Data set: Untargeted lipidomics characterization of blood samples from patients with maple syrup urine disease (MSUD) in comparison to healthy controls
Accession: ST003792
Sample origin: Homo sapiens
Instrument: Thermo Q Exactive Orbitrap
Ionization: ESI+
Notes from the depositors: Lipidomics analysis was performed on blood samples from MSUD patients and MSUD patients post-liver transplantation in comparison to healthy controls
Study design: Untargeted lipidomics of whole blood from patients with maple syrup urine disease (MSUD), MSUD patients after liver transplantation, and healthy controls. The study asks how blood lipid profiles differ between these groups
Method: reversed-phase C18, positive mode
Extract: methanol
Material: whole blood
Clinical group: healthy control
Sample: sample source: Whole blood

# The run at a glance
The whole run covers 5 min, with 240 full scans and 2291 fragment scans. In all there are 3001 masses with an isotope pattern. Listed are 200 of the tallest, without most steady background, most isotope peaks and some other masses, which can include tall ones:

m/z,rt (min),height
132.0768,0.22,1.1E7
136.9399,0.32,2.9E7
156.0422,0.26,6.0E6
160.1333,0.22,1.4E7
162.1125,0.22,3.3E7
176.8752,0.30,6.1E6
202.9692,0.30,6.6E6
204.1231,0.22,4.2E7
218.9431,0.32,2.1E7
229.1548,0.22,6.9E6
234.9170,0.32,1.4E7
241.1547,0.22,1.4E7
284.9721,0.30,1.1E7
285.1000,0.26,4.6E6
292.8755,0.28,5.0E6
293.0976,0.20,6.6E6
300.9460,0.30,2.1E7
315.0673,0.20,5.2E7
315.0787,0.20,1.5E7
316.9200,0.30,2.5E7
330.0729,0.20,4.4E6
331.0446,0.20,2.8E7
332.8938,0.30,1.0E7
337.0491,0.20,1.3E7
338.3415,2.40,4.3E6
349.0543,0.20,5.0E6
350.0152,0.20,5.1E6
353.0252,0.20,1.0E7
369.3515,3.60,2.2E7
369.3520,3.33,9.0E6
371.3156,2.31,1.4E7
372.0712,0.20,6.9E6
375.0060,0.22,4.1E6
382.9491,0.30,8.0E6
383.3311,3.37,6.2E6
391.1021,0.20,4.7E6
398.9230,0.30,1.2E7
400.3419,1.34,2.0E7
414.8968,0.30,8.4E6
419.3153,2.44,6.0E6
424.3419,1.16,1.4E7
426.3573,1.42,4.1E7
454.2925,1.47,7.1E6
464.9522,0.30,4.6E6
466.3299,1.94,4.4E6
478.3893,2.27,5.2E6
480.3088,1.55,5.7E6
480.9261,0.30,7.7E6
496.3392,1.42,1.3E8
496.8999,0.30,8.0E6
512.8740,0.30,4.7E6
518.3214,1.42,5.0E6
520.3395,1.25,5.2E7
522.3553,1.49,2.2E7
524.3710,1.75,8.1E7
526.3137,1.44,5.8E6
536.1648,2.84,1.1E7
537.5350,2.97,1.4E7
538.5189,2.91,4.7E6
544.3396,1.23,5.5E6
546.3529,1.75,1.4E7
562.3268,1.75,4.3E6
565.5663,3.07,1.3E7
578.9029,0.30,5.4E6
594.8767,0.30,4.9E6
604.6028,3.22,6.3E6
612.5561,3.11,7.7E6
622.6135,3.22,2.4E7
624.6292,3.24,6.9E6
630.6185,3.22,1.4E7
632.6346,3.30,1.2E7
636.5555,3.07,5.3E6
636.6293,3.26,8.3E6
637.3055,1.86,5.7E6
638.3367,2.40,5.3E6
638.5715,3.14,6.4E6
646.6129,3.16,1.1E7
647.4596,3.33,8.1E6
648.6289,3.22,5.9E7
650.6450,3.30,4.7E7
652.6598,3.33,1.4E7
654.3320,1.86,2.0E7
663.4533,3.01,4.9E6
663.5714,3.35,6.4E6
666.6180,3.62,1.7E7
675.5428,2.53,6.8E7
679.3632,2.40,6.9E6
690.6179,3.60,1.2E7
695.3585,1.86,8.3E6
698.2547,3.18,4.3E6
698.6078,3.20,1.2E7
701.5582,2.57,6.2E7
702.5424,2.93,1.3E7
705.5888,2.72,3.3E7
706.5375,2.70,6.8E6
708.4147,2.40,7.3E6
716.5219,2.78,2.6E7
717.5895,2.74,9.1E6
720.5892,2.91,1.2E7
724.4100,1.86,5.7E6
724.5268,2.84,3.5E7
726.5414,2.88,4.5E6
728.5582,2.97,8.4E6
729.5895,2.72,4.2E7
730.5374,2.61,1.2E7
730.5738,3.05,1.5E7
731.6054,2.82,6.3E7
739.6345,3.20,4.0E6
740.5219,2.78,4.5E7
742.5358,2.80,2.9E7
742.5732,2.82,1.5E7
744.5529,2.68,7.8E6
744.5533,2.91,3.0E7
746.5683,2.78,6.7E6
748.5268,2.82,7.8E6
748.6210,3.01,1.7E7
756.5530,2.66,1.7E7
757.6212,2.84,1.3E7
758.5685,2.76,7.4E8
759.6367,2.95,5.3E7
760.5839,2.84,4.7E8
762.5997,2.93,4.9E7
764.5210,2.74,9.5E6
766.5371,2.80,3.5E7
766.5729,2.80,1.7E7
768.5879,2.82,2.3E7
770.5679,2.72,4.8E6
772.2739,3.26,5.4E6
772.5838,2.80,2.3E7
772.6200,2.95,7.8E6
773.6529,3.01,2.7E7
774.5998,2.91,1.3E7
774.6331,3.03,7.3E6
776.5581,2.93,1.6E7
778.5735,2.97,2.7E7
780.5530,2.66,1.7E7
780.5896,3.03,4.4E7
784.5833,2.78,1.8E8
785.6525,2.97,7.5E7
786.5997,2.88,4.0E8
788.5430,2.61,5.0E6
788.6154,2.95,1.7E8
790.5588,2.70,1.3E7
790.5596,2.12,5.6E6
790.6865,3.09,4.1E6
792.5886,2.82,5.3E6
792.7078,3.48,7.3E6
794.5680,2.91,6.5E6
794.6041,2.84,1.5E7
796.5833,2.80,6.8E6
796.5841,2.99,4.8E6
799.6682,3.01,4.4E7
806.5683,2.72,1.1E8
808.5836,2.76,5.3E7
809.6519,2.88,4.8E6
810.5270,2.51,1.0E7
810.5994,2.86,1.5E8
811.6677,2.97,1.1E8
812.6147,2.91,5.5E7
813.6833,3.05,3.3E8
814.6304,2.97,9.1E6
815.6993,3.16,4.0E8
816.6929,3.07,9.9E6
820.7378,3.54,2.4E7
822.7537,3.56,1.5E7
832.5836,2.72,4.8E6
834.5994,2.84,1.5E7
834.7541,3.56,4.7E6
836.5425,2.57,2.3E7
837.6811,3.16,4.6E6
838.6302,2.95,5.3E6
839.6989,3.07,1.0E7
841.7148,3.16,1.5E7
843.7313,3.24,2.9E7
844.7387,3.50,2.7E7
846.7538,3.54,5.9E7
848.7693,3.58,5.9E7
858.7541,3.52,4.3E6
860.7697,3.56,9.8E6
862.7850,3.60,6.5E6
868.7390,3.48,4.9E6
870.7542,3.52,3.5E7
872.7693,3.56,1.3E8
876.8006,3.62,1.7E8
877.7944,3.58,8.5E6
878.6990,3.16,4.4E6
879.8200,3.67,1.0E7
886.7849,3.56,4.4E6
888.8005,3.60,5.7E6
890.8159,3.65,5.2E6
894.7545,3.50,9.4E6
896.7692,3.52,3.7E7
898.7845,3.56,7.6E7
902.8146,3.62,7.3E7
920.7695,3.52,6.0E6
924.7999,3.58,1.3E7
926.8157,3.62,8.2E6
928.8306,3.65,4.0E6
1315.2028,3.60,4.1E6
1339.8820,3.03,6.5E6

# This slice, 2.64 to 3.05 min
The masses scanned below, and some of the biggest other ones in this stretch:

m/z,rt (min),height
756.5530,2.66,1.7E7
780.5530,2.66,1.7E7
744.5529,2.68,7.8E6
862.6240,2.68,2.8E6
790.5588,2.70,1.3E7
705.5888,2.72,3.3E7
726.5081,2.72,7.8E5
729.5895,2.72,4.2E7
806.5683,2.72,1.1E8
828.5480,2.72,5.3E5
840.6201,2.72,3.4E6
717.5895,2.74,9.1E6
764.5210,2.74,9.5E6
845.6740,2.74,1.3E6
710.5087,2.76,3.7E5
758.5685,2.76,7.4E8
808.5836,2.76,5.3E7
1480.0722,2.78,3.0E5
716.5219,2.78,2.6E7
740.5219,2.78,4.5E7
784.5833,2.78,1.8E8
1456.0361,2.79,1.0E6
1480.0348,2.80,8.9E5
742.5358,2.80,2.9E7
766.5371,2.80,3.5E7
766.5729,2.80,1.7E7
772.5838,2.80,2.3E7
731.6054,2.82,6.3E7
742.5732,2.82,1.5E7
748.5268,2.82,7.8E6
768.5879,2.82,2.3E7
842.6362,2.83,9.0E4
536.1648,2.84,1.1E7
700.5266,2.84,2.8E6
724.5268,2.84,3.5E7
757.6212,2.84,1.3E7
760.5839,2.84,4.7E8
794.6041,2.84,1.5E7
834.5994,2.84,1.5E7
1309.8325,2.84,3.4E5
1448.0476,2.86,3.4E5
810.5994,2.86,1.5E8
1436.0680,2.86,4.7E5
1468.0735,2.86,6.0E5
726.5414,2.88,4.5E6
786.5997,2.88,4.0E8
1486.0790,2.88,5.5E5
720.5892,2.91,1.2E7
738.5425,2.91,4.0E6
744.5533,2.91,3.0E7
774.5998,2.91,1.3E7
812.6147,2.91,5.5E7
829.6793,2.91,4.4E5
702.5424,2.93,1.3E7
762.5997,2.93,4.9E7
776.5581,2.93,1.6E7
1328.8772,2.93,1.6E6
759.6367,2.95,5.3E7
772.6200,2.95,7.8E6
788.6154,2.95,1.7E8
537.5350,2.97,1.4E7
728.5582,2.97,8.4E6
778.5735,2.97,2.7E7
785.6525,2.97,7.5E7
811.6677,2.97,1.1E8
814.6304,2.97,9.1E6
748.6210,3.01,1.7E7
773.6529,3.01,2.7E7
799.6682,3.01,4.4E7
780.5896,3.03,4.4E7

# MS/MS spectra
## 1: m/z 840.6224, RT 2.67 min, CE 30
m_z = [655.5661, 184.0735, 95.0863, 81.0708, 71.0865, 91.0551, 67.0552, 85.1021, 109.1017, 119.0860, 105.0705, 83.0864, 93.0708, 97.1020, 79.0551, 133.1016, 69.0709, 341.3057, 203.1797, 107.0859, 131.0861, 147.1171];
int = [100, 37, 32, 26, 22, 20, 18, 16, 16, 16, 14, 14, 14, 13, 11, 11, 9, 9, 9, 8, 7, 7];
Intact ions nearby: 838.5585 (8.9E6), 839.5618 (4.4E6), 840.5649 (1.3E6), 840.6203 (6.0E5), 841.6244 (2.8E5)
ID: No formula scored well. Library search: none. The spectrum may be mixed.

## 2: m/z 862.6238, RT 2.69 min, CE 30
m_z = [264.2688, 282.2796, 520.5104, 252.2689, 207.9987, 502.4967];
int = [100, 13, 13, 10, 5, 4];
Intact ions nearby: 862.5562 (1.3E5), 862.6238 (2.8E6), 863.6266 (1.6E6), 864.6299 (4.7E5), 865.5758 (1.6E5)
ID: Probably Hex2Cer 34:1;O2, C46H87NO13, as [M+H]+.

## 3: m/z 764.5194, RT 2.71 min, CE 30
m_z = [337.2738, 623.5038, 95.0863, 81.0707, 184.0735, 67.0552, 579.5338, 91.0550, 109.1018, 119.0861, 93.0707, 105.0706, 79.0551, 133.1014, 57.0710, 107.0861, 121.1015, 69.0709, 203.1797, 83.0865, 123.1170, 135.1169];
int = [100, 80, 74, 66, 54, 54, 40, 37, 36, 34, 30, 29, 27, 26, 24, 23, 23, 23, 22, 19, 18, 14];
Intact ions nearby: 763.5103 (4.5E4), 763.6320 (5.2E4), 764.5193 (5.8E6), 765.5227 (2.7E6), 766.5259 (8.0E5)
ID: The ion is C43H75NO8P+. Class: Glycerophospholipids.
Assigned peaks:
  57.0710 = C4H9+
  67.0552 = C5H7+
  69.0709 = C5H9+
  79.0551 = C6H7+
  81.0707 = C6H9+
  83.0865 = C6H11+
  91.0550 = C7H7+
  93.0707 = C7H9+
  95.0863 = C7H11+
  105.0706 = C8H9+
  107.0861 = C8H11+
  109.1018 = C8H13+
  119.0861 = C9H11+
  121.1015 = C9H13+
  123.1170 = C9H15+
  133.1014 = C10H13+
  135.1169 = C10H15+
  184.0735 = C5H15NO4P+
  203.1797 = C15H23+

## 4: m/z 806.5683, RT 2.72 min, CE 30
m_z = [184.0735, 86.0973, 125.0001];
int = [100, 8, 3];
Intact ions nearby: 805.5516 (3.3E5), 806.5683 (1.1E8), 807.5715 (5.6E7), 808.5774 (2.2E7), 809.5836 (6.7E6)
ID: Lipid PC 38:6 (C46H80NO8P, [M+H]+); chains and positions are not fixed.
Assigned peaks:
  86.0973 = C5H12N+
  184.0735 = C5H15NO4P+

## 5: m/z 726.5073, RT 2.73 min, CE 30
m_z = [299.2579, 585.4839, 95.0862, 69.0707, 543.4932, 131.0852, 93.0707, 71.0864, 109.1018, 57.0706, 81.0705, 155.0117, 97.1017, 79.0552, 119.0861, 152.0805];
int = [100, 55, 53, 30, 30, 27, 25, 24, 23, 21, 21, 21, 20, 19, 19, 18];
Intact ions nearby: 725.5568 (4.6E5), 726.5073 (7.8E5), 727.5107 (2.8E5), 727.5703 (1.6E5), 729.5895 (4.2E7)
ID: The ion is C40H73NO8P+.
Assigned peaks:
  57.0706 = C4H9+
  69.0707 = C5H9+
  71.0864 = C5H11+
  79.0552 = C6H7+
  81.0705 = C6H9+
  93.0707 = C7H9+
  95.0862 = C7H11+
  97.1017 = C7H13+
  109.1018 = C8H13+
  119.0861 = C9H11+
  155.0117 = C3H8O5P+
  543.4932 = C33H68O3P+

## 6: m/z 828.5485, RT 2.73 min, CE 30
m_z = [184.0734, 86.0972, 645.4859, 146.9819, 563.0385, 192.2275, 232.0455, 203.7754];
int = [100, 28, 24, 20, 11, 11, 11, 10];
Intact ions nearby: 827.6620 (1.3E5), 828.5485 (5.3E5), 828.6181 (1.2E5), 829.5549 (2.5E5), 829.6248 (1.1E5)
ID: Comes out with scan 4, and the two masses fit one molecule, C46H80NO8P, as [M+H]+ there and [M+Na]+ here. So this ion is probably C46H80NNaO8P+.
Assigned peaks:
  86.0972 = C5H12N+
  146.9819 = C2H5NaO4P+

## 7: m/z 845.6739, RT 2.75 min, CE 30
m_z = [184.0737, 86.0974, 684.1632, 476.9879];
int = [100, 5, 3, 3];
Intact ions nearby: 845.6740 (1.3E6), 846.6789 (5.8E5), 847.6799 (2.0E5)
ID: Likely formula C47H90NO8P ([M+NH4]+, ion C47H94N2O8P+).
Assigned peaks:
  86.0974 = C5H12N+
  184.0737 = C5H15NO4P+

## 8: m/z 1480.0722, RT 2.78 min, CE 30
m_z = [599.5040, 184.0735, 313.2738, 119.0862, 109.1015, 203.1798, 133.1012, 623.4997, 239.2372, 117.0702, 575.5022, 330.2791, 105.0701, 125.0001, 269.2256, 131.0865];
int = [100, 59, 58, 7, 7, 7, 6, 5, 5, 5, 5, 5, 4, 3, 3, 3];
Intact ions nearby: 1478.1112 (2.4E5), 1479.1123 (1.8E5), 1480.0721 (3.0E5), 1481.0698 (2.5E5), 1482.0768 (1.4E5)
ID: No formula scored well. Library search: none.

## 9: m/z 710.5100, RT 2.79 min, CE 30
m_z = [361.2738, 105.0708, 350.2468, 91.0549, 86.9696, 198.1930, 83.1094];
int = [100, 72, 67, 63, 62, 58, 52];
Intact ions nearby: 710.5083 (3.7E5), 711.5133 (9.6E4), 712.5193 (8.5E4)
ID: Tentative composition C40H73NO7P+.

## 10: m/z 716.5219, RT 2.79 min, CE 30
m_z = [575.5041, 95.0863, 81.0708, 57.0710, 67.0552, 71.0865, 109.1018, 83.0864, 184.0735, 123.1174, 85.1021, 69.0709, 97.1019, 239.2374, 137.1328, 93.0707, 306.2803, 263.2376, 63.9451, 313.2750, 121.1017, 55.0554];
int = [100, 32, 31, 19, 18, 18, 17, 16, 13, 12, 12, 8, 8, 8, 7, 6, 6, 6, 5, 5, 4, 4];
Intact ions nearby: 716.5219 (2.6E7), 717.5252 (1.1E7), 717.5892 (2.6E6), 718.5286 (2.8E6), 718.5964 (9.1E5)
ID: The ion is C39H75NO8P+.
Assigned peaks:
  55.0554 = C4H7+
  57.0710 = C4H9+
  67.0552 = C5H7+
  69.0709 = C5H9+
  71.0865 = C5H11+
  81.0708 = C6H9+
  83.0864 = C6H11+
  85.1021 = C6H13+
  93.0707 = C7H9+
  95.0863 = C7H11+
  97.1019 = C7H13+
  109.1018 = C8H13+
  121.1017 = C9H13+
  123.1174 = C9H15+
  137.1328 = C10H17+
  184.0735 = C5H15NO4P+
  239.2374 = C16H31O+
  263.2376 = C18H31O+
  306.2803 = C20H36NO+
  313.2750 = C19H37O3+

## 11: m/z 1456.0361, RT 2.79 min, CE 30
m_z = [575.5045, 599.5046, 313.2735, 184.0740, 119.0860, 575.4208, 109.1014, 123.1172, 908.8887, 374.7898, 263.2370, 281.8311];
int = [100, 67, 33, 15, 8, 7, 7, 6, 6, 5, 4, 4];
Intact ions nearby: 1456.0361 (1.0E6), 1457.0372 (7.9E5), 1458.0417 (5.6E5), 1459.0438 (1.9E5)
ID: No formula scored well. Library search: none.

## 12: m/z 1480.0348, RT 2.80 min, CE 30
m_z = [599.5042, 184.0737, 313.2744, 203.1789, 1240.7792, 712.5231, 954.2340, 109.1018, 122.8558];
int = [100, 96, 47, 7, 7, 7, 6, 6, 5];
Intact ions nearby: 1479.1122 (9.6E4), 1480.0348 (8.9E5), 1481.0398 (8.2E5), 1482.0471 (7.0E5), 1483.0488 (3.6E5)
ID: The ion is C82H149N2O16P2+. Class: Glycerophospholipids. Another ion of the same compound would help confirm this.
Assigned peaks:
  109.1018 = C8H13+
  184.0737 = C5H15NO4P+
  313.2744 = C19H37O3+
  1240.7792 = C66H116NO16P2+

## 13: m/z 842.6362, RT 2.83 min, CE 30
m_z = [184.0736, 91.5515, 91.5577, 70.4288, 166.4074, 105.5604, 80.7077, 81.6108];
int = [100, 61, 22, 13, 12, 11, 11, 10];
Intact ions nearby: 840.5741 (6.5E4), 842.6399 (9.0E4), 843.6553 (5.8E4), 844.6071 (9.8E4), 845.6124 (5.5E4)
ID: Tentative composition C49H90NNaO6P+. Another ion of the same compound would help confirm this. Some main peaks are unassigned, so the spectrum may be mixed.

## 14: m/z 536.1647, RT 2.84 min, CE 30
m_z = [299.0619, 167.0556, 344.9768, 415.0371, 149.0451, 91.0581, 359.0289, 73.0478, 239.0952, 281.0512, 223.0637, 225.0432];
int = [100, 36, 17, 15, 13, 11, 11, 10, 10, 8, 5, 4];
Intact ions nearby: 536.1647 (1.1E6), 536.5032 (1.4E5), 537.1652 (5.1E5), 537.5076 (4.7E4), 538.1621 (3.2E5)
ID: Reads as siloxane background ion.

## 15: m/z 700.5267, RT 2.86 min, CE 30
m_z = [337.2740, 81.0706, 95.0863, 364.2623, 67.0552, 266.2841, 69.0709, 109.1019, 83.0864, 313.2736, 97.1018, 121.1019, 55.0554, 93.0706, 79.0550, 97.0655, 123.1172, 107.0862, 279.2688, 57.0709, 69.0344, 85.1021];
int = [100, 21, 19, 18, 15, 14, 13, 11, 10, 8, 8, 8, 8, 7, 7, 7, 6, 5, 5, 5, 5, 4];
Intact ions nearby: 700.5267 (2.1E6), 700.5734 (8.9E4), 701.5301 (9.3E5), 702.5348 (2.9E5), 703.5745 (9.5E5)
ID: The ion is C39H75NO7P+.

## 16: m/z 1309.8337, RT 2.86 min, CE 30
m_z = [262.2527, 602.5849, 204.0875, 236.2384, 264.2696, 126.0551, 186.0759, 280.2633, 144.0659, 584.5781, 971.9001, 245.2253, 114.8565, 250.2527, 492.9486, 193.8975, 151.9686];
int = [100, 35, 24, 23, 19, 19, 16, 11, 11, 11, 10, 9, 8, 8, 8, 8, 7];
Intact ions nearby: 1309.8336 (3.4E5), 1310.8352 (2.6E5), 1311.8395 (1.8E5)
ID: Tentative composition C66H121N2O23+.

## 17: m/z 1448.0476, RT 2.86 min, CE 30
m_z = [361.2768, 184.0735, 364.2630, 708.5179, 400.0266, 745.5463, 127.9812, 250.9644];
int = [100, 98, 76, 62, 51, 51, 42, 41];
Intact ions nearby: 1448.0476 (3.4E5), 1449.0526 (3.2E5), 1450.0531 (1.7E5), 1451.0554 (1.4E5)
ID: Probably PE O-36:5, C41H74NO7P, as [2M+H]+. Another ion of the same compound would help confirm this.
Assigned peaks:
  184.0735 = C5H15NO4P+
  361.2768 = C23H37O3+
  364.2630 = C18H39NO4P+

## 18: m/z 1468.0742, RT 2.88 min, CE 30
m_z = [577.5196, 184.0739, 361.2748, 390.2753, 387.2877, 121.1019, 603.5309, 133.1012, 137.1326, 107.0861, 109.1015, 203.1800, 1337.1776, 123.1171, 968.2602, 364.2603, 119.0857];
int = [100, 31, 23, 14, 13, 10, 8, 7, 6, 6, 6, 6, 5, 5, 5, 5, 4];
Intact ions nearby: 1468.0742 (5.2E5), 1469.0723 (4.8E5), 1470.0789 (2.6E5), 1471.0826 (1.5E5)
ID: No formula scored well. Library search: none.

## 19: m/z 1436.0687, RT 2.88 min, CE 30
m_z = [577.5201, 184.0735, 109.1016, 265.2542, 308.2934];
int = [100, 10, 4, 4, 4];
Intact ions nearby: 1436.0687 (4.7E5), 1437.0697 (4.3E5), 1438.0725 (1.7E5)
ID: Tentative composition C78H153N2O16P2+. Another ion of the same compound would help confirm this. Some main peaks are unassigned, so the spectrum may be mixed.

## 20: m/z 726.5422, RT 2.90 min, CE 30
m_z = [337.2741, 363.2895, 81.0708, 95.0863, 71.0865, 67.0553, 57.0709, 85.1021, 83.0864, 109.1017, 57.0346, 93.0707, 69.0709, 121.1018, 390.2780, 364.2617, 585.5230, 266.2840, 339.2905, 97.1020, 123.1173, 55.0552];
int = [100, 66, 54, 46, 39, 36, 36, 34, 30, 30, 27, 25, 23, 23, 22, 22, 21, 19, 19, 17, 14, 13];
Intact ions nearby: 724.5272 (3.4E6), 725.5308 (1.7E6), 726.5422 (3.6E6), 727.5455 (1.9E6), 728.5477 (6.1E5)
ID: The ion is C41H77NO7P+.
Assigned peaks:
  55.0552 = C4H7+
  57.0346 = C3H5O+
  57.0709 = C4H9+
  67.0553 = C5H7+
  69.0709 = C5H9+
  71.0865 = C5H11+
  81.0708 = C6H9+
  83.0864 = C6H11+
  85.1021 = C6H13+
  93.0707 = C7H9+
  95.0863 = C7H11+
  97.1020 = C7H13+
  109.1017 = C8H13+
  121.1018 = C9H13+
  123.1173 = C9H15+
  339.2905 = C21H39O3+
  364.2617 = C18H39NO4P+
  390.2780 = C20H41NO4P+

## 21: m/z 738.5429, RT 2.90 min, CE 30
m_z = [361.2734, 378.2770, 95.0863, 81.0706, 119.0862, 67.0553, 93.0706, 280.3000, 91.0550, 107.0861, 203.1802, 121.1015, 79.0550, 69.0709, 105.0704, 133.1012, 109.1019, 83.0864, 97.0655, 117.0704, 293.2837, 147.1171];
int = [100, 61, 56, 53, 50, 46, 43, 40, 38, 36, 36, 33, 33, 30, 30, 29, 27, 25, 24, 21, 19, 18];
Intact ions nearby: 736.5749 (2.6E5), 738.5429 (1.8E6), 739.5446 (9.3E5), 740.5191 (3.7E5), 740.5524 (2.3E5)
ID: The ion is C42H77NO7P+.
Assigned peaks:
  67.0553 = C5H7+
  69.0709 = C5H9+
  79.0550 = C6H7+
  81.0706 = C6H9+
  83.0864 = C6H11+
  91.0550 = C7H7+
  93.0706 = C7H9+
  95.0863 = C7H11+
  97.0655 = C6H9O+
  105.0704 = C8H9+
  107.0861 = C8H11+
  109.1019 = C8H13+
  117.0704 = C9H9+
  119.0862 = C9H11+
  121.1015 = C9H13+
  133.1012 = C10H13+
  147.1171 = C11H15+
  203.1802 = C15H23+
  378.2770 = C23H38O4+•

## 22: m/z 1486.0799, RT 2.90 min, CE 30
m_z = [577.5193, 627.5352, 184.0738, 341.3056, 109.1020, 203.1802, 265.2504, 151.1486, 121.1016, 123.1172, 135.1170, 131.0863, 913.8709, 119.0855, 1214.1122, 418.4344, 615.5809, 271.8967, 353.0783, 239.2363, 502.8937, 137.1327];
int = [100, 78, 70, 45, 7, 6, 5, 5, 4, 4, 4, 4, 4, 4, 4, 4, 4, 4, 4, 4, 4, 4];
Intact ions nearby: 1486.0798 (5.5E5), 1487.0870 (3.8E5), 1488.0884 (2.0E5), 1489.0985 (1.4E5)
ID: The ion is C80H156N2NaO16P2+. Another ion of the same compound would help confirm this. Some main peaks are unassigned, so the spectrum may be mixed.

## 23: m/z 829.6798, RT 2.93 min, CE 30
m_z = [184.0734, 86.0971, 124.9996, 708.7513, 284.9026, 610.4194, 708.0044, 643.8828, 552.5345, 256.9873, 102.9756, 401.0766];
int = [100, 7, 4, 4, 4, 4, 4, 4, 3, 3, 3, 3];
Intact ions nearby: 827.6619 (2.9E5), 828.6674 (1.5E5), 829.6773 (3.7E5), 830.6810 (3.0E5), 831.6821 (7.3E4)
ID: Tentative composition C47H94N2O7P+.
Assigned peaks:
  86.0971 = C5H12N+
  184.0734 = C5H15NO4P+

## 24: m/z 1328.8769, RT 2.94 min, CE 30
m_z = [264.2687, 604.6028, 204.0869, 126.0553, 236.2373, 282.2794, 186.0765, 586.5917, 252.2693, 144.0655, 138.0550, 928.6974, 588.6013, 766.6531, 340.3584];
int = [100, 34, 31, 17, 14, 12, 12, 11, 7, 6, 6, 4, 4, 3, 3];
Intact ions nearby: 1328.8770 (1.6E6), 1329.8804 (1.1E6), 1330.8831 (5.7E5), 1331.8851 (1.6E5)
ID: Tentative composition C66H126N3O23+.

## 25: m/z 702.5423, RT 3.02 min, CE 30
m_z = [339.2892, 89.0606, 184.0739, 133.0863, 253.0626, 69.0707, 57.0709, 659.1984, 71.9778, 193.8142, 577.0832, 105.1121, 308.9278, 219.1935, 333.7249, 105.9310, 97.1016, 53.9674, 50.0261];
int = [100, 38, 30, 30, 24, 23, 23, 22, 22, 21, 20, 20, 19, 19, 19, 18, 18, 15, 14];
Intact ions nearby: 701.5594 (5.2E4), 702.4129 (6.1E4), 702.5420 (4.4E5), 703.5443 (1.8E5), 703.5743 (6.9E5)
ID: Tentative composition C39H77NO7P+.

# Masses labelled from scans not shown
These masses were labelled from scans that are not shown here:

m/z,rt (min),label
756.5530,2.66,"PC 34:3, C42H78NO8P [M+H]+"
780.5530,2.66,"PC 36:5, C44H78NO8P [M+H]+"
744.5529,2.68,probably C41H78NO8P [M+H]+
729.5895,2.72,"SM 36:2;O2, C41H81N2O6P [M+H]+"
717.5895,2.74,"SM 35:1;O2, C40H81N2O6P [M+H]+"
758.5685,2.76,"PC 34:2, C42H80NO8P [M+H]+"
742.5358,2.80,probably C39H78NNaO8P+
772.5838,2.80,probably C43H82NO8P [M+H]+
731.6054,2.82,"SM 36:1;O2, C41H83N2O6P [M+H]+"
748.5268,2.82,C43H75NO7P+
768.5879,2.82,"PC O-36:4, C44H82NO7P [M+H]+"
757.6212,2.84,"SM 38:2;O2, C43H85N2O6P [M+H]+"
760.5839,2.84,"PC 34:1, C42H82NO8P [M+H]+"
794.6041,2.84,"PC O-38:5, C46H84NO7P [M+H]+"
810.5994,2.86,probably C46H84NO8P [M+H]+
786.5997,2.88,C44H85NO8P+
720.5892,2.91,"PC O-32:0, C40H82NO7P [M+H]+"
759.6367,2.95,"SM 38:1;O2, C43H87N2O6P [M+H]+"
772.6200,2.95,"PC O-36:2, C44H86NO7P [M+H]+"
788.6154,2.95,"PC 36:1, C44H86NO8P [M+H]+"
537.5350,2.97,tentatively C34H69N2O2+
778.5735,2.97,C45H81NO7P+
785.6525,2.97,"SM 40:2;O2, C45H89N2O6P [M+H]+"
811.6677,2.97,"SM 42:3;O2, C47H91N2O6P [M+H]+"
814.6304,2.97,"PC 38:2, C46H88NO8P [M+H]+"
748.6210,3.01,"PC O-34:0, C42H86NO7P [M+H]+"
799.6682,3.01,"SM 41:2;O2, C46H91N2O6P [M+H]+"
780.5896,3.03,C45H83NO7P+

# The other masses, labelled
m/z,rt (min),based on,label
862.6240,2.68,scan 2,"likely Hex2Cer 34:1;O2, C46H87NO13 [M+H]+"
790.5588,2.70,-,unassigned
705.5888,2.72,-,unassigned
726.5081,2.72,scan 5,C40H73NO8P+
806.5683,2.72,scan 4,"PC 38:6, C46H80NO8P [M+H]+"
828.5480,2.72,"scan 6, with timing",probably [M+Na]+ of the molecule that gives 806.5683 (PC 38:6)
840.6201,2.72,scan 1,unassigned
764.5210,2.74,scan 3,C43H75NO8P+
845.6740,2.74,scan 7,probably C47H90NO8P [M+NH4]+
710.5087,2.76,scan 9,tentatively C40H73NO7P+
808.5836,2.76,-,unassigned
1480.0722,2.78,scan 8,unassigned
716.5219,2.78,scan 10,C39H75NO8P+
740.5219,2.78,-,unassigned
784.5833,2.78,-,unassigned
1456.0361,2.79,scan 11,unassigned
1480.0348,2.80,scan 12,probably C82H149N2O16P2+
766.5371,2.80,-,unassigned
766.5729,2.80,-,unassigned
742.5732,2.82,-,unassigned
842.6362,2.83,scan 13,tentatively C49H90NNaO6P+ (the spectrum may be mixed)
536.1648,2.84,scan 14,probably a siloxane background ion
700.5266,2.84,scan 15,probably C39H75NO7P+
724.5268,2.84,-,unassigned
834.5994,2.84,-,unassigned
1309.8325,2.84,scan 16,tentatively C66H121N2O23+
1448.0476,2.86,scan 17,"likely PE O-36:5, C41H74NO7P [2M+H]+"
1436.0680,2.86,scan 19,tentatively C78H153N2O16P2+ (the spectrum may be mixed)
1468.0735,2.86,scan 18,unassigned
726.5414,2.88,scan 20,C41H77NO7P+
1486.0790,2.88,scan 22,probably C80H156N2NaO16P2+ (the spectrum may be mixed)
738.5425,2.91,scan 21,C42H77NO7P+
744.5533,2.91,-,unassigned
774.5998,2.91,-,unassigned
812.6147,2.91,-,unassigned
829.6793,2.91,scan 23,tentatively C47H94N2O7P+
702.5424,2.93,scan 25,tentatively C39H77NO7P+
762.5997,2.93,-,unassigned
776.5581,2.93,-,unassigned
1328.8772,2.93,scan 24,tentatively C66H126N3O23+
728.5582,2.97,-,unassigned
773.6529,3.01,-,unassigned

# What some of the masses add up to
- At 2.72 min, 2 masses probably come from one molecule, PC 38:6 (C46H80NO8P): 806.5683 [M+H]+ and 828.5480 [M+Na]+.